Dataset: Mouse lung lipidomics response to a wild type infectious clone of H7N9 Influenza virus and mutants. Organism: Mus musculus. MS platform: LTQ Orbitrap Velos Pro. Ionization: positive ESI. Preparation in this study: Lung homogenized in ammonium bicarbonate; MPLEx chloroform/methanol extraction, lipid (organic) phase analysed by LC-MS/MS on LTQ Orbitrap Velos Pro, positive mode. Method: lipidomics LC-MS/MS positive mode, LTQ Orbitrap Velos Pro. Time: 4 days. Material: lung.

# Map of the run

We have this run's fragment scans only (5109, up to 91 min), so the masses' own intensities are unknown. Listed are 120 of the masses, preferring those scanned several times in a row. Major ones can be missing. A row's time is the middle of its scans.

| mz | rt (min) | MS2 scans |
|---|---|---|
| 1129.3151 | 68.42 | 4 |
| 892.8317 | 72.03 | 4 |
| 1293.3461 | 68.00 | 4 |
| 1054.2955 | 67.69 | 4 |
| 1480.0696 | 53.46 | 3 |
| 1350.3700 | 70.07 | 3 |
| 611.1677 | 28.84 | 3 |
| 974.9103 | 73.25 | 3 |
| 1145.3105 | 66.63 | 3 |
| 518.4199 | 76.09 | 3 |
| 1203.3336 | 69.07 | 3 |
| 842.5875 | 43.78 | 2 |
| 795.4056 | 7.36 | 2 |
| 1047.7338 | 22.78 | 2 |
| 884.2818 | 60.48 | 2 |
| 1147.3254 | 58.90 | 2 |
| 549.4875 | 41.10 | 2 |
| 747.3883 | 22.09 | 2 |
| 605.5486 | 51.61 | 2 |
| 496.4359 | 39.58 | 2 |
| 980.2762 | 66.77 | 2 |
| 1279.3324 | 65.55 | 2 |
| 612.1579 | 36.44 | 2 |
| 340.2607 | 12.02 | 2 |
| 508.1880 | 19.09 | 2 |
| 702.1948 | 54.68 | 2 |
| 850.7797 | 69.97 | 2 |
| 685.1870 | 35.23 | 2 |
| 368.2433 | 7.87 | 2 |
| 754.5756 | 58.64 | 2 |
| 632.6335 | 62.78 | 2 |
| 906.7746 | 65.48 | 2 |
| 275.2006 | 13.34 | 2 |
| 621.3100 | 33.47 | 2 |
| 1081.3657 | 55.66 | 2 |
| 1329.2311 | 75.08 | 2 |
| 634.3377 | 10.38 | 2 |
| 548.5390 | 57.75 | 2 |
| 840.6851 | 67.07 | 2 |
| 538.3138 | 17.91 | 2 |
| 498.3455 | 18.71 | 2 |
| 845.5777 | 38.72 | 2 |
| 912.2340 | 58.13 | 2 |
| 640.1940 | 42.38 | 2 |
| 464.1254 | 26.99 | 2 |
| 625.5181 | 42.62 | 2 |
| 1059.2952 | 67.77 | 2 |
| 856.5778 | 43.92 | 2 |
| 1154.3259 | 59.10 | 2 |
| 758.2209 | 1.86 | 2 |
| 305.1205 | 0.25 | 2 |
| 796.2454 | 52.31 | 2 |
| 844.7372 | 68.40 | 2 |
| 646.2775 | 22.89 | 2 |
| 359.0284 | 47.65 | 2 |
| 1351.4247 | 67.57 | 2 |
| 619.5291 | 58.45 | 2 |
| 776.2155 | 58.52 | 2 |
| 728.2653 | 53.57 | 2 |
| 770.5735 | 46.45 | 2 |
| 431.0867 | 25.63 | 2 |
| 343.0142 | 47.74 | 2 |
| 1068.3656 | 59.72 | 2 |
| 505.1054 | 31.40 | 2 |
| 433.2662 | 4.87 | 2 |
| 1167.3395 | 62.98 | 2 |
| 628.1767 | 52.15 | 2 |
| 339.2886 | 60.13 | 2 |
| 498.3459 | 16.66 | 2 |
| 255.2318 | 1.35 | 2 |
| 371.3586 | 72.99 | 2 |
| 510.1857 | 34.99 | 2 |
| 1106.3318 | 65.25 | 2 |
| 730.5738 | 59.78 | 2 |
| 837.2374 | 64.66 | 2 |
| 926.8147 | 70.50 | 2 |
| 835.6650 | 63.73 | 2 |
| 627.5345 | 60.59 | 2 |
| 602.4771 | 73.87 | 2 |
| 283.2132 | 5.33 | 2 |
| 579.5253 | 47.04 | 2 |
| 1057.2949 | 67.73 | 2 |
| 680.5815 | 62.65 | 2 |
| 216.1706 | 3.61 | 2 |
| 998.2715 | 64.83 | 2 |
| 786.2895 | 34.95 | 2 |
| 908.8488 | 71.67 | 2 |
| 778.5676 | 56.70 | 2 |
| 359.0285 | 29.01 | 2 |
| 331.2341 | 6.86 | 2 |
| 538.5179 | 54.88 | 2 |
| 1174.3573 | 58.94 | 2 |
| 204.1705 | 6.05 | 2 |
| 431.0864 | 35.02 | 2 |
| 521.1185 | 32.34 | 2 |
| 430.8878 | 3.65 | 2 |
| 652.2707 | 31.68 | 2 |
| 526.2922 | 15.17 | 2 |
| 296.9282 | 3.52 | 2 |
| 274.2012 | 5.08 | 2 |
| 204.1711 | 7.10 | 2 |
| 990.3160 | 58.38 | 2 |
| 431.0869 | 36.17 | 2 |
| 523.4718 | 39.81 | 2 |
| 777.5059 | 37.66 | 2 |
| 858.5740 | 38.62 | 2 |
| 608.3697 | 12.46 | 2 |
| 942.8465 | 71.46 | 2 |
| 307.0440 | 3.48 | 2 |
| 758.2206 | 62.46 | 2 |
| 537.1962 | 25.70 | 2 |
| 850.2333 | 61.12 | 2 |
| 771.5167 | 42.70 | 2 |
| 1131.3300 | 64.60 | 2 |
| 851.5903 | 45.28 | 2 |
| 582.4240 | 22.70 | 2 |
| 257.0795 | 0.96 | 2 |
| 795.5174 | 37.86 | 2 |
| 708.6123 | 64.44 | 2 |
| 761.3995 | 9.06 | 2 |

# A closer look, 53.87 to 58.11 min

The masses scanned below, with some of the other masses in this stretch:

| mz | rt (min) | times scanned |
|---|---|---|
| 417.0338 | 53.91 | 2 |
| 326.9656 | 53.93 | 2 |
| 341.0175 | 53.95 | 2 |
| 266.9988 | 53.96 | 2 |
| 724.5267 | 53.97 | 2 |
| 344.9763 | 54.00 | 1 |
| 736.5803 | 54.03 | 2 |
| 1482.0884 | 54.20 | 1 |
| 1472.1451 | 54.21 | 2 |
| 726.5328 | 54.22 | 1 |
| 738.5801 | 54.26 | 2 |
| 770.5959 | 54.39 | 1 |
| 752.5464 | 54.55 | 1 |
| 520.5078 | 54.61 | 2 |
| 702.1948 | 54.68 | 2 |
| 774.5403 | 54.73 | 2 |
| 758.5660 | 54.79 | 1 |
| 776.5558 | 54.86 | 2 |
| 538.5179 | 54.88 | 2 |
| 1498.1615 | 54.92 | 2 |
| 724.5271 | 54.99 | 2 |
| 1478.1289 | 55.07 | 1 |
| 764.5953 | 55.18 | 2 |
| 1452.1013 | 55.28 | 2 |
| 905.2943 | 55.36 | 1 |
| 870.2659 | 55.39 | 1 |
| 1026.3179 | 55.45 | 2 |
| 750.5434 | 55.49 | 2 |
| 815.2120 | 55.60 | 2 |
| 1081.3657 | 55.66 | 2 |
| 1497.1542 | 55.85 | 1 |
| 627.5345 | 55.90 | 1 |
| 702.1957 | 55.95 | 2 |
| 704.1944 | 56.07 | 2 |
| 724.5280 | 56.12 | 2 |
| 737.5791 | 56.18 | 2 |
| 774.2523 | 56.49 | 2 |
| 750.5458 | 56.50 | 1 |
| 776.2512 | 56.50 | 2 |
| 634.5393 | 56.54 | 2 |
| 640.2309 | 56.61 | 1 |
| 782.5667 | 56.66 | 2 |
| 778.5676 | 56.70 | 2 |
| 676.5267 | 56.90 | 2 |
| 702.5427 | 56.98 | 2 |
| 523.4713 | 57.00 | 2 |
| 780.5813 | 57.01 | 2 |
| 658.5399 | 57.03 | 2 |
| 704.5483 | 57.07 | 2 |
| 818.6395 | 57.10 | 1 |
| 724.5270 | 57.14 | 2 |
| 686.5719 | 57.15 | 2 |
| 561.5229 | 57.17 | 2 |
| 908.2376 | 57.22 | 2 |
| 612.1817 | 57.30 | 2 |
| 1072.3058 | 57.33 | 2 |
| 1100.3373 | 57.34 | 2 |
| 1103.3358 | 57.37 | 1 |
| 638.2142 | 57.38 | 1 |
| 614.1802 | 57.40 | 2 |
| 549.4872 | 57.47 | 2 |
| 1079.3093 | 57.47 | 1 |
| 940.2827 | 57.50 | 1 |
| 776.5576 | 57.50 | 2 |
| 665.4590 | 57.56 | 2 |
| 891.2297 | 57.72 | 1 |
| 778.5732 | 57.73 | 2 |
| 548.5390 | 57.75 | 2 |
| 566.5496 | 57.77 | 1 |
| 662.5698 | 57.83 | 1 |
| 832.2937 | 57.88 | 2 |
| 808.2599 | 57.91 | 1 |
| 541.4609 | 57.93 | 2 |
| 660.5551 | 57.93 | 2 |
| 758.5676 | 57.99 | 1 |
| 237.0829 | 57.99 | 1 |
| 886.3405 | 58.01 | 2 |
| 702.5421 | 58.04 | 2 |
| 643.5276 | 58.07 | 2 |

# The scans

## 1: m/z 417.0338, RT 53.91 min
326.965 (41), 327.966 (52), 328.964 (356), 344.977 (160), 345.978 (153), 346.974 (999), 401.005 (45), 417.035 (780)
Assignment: Likely inorganic or metal-containing ion.

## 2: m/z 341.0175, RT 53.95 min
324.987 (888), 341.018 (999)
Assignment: Tentative formulas, best first: C14H14ClN2O2S2+, score 0.39. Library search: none.

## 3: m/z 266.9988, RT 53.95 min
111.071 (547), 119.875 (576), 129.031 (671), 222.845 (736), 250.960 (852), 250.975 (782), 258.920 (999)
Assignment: Likely inorganic or metal-containing ion.

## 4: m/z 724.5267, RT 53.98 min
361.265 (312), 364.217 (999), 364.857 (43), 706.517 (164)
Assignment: The ion is C41H75NO7P+. Likely class: Glycerophospholipids. A better scan would help confirm this.
Annotated peaks: 364.217: C21H33O3P+•; 706.517: C41H73NO6P+ loss of H2O

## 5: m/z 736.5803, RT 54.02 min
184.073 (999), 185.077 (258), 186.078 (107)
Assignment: A weak lead: PC O-32:0;O, C40H82NO8P, [M+H]+.
Annotated peaks: 184.073: C5H15NO4P+

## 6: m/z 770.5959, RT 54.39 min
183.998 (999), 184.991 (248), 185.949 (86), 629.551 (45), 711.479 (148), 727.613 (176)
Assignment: Ion formula probably C44H83NO7P+. The selected precursor is its M+2 isotope peak.

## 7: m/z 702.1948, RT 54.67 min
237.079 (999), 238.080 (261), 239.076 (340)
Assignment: No confident formula. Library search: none.

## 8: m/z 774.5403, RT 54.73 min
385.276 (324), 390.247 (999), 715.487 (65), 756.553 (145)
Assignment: Ion formula probably C45H77NO7P+. Likely class: Glycerophospholipids.
Annotated peaks: 385.276: C28H35N+•

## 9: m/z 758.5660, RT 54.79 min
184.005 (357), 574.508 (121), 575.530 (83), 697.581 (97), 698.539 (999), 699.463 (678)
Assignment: Ion formula probably C42H81NO8P+. A better scan would help confirm this. Some main peaks are unassigned, so the spectrum may be mixed.

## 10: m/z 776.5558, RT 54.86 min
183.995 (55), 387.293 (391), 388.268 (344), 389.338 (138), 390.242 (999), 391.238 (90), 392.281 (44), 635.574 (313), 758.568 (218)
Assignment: The ion is C45H79NO7P+. Likely class: Glycerophospholipids. A better scan would help confirm this.
Annotated peaks: 387.293: C28H37N+•; 392.281: C23H38NO4+; 635.574: C44H75O2+

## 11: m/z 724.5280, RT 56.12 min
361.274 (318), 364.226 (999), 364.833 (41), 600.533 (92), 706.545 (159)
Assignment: Ion formula probably C41H75NO7P+. Likely class: Glycerophospholipids.
Annotated peaks: 361.274: C23H37O3+

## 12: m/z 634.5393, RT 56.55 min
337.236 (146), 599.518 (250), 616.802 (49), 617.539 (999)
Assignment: Ion formula probably C39H72NO5+.
Annotated peaks: 617.539: C39H71NO4+•

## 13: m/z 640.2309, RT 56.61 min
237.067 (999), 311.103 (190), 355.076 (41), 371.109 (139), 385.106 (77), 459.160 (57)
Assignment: Tentative formulas, best first: C32H38N3O9S+, score 0.08. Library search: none.

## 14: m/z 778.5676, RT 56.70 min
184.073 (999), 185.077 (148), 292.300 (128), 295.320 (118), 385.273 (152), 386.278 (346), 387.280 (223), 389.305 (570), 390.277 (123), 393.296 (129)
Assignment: No confident formula. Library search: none.

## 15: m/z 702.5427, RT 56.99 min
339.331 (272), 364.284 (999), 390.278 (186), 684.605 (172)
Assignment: Ion formula probably C39H77NO7P+.
Annotated peaks: 364.284: C22H38NO3+; 390.278: C20H41NO4P+

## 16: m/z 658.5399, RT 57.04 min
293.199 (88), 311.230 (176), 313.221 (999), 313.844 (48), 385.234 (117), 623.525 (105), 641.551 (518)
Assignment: The ion is C41H72NO5+. A better scan would help confirm this. Some main peaks are unassigned, so the spectrum may be mixed.

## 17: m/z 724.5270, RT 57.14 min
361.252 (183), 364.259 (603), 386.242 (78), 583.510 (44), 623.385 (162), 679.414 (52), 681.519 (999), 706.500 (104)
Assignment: C39H76NNaO7P+; most likely C39H76NO7P as [M+Na]+. No structure assigned. Likely class: Glycerophospholipids. A better scan would help confirm this.
Annotated peaks: 361.252: C26H33O+; 386.242: C18H38NNaO4P+; 681.519: C38H75NaO6P+ loss of HNCO

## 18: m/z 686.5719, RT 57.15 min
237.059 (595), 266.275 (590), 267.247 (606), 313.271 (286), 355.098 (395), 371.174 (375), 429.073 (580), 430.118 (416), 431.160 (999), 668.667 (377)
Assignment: Ion formula probably C43H76NO5+.

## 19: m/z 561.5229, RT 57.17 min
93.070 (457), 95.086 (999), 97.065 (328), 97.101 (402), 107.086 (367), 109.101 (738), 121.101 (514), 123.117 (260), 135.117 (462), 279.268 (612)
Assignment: C37H69O3+; most likely C37H68O3 as [M+H]+. No structure assigned.
Annotated peaks: 93.070: C7H9+; 95.086: C7H11+; 97.065: C6H9O+; 97.101: C7H13+; 107.086: C8H11+; 109.101: C8H13+; 121.101: C9H13+; 123.117: C9H15+; 135.117: C10H15+; 279.268: C19H35O+

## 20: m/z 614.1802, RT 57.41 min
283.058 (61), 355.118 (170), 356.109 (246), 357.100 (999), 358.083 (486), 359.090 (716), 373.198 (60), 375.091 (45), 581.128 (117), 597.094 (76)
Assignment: Tentative formulas, best first: C29H32N3O10S+, score 0.08. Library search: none.

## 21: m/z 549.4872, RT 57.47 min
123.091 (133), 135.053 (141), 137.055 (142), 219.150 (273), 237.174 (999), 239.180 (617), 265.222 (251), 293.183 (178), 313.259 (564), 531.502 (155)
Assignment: The ion is C35H65O4+. A better scan would help confirm this.

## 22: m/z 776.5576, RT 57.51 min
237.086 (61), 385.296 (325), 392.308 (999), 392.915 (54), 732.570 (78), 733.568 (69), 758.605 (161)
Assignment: The ion is C45H79NO7P+. Likely class: Glycerophospholipids. A better scan would help confirm this.
Annotated peaks: 732.570: C44H79NO5P+ loss of CO2

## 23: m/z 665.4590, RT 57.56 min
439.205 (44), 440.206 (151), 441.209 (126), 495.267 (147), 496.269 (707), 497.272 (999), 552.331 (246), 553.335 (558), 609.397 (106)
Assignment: Ion formula probably C42H64O4P+. The selected precursor is its M+2 isotope peak.

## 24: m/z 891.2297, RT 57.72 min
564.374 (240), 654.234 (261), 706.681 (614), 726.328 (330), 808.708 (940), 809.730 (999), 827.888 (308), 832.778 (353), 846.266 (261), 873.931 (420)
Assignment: Ion formula probably C42H44NaO20+. Some main peaks are unassigned, so the spectrum may be mixed.

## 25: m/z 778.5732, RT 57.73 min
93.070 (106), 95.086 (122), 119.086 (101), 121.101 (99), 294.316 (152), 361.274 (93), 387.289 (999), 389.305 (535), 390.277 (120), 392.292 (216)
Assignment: C45H81NO7P+; most likely C45H80NO7P as [M+H]+. No structure assigned. Likely class: Glycerophospholipids.
Annotated peaks: 93.070: C7H9+; 95.086: C7H11+; 119.086: C9H11+; 121.101: C9H13+; 294.316: C20H40N+; 361.274: C23H37O3+; 387.289: C25H39O3+; 389.305: C25H41O3+; 390.277: C20H41NO4P+; 392.292: C20H43NO4P+

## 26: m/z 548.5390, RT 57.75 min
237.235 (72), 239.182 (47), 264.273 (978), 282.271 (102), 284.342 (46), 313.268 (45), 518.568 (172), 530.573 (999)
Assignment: The ion is C36H70NO2+. A better scan would help confirm this. Some main peaks are unassigned, so the spectrum may be mixed.

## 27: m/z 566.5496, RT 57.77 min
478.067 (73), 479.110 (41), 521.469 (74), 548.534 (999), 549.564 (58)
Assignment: Ion formula probably C36H72NO3+.

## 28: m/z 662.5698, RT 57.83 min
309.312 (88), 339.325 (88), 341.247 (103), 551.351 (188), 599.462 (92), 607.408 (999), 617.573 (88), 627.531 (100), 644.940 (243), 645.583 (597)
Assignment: The ion is C41H76NO5+. A better scan would help confirm this. Some main peaks are unassigned, so the spectrum may be mixed.

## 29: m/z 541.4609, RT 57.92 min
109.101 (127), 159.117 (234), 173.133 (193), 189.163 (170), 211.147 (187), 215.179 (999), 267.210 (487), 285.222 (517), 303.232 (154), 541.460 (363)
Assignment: Ion formula probably C36H61O3+. A better scan would help confirm this.
Annotated peaks: 109.101: C8H13+; 159.117: C12H15+; 173.133: C13H17+; 189.163: C14H21+; 215.179: C16H23+; 267.210: C20H27+; 285.222: C20H29O+; 303.232: C20H31O2+; 541.460: precursor

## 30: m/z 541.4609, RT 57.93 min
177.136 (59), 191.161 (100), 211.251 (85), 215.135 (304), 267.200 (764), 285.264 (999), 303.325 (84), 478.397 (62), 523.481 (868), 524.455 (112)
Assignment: The ion is C36H61O3+. A better scan would help confirm this. Some main peaks are unassigned, so the spectrum may be mixed.

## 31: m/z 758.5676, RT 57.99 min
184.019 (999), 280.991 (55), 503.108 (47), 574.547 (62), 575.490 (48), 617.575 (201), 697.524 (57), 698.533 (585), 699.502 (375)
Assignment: Ion formula probably C42H81NO8P+. A better scan would help confirm this. Some main peaks are unassigned, so the spectrum may be mixed.

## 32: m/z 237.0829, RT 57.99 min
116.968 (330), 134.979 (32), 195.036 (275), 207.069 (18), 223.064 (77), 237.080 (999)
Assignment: Likely inorganic or metal-containing ion.

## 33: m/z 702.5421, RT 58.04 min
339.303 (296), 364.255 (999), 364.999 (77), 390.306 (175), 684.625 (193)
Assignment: Ion formula probably C39H77NO7P+. A better scan would help confirm this.

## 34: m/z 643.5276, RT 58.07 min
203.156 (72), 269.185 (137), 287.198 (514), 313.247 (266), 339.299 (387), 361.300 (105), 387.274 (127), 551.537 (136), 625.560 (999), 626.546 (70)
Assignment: The ion is C41H71O5+. A better scan would help confirm this. Some main peaks are unassigned, so the spectrum may be mixed.

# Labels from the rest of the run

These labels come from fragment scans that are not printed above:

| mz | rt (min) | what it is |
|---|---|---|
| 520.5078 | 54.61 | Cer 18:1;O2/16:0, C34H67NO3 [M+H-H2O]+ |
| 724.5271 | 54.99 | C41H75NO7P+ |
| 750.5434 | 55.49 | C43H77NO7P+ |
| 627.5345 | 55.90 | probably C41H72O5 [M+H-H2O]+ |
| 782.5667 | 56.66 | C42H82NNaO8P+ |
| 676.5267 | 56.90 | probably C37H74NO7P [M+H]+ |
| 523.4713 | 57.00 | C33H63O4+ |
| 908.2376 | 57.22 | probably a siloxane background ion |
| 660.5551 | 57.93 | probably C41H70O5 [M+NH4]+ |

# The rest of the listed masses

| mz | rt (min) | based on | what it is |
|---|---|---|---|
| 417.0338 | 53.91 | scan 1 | probably an inorganic or metal-containing ion |
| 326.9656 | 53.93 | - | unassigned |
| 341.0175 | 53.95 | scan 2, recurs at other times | unassigned (perhaps background, or a peak's tail) |
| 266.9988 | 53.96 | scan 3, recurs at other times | probably an inorganic or metal-containing ion (perhaps background, or a peak's tail) |
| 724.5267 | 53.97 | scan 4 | probably C41H75NO7P+ |
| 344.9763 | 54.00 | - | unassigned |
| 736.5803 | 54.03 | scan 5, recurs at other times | tentatively PC O-32:0;O, C40H82NO8P [M+H]+ (perhaps background, or a peak's tail) |
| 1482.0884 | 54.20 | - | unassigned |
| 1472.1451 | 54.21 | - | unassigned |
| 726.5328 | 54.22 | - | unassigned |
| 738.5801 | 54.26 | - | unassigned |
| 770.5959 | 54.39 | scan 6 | perhaps an isotope peak of C44H83NO7P+ |
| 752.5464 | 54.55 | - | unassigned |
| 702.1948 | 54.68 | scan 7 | unassigned |
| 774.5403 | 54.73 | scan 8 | tentatively C45H77NO7P+ |
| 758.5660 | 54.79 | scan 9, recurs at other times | tentatively C42H81NO8P+ (the spectrum may be mixed) (perhaps background, or a peak's tail) |
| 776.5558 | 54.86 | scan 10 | probably C45H79NO7P+ |
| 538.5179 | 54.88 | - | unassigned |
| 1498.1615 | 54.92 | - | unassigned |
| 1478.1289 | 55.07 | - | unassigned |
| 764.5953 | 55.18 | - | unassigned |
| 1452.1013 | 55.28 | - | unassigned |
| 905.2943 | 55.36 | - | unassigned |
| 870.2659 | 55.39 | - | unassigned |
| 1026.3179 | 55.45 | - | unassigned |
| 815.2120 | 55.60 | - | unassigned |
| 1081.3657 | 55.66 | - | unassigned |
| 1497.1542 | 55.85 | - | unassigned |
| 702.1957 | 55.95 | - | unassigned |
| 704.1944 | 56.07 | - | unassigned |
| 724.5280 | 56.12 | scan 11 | tentatively C41H75NO7P+ |
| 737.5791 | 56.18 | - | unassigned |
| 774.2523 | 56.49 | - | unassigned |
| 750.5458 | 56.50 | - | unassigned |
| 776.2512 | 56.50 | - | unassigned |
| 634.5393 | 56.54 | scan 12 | tentatively C39H72NO5+ |
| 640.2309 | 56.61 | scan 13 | unassigned |
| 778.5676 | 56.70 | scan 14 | unassigned |
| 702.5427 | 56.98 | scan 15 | tentatively C39H77NO7P+ |
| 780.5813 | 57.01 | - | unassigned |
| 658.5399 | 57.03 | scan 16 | probably C41H72NO5+ (the spectrum may be mixed) |
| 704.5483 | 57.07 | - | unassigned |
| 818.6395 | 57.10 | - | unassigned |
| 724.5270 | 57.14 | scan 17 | probably C39H76NO7P [M+Na]+ |
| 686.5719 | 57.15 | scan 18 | tentatively C43H76NO5+ |
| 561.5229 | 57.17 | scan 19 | probably C37H68O3 [M+H]+ |
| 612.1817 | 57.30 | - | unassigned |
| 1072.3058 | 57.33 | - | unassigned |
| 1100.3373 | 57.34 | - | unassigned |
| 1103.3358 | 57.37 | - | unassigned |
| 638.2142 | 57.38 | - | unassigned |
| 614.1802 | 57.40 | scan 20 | unassigned |
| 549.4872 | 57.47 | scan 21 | probably C35H65O4+ |
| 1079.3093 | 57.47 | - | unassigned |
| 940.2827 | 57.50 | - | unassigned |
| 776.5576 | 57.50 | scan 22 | probably C45H79NO7P+ |
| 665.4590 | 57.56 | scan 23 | perhaps an isotope peak of C42H64O4P+ |
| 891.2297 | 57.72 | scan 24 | tentatively C42H44NaO20+ (the spectrum may be mixed) |
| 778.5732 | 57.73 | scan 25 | probably C45H80NO7P [M+H]+ |
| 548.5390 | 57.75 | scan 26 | probably C36H70NO2+ (the spectrum may be mixed) |
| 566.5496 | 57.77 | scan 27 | tentatively C36H72NO3+ |
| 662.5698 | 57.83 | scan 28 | probably C41H76NO5+ (the spectrum may be mixed) |
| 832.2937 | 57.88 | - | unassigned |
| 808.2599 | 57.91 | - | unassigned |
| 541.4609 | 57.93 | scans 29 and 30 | tentatively C36H61O3+ |
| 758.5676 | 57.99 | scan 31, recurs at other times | tentatively C42H81NO8P+ (the spectrum may be mixed) (perhaps background, or a peak's tail) |
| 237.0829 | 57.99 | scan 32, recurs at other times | probably an inorganic or metal-containing ion (perhaps background, or a peak's tail) |
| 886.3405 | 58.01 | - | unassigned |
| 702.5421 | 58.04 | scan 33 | tentatively C39H77NO7P+ |
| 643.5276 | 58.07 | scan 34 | probably C41H71O5+ (the spectrum may be mixed) |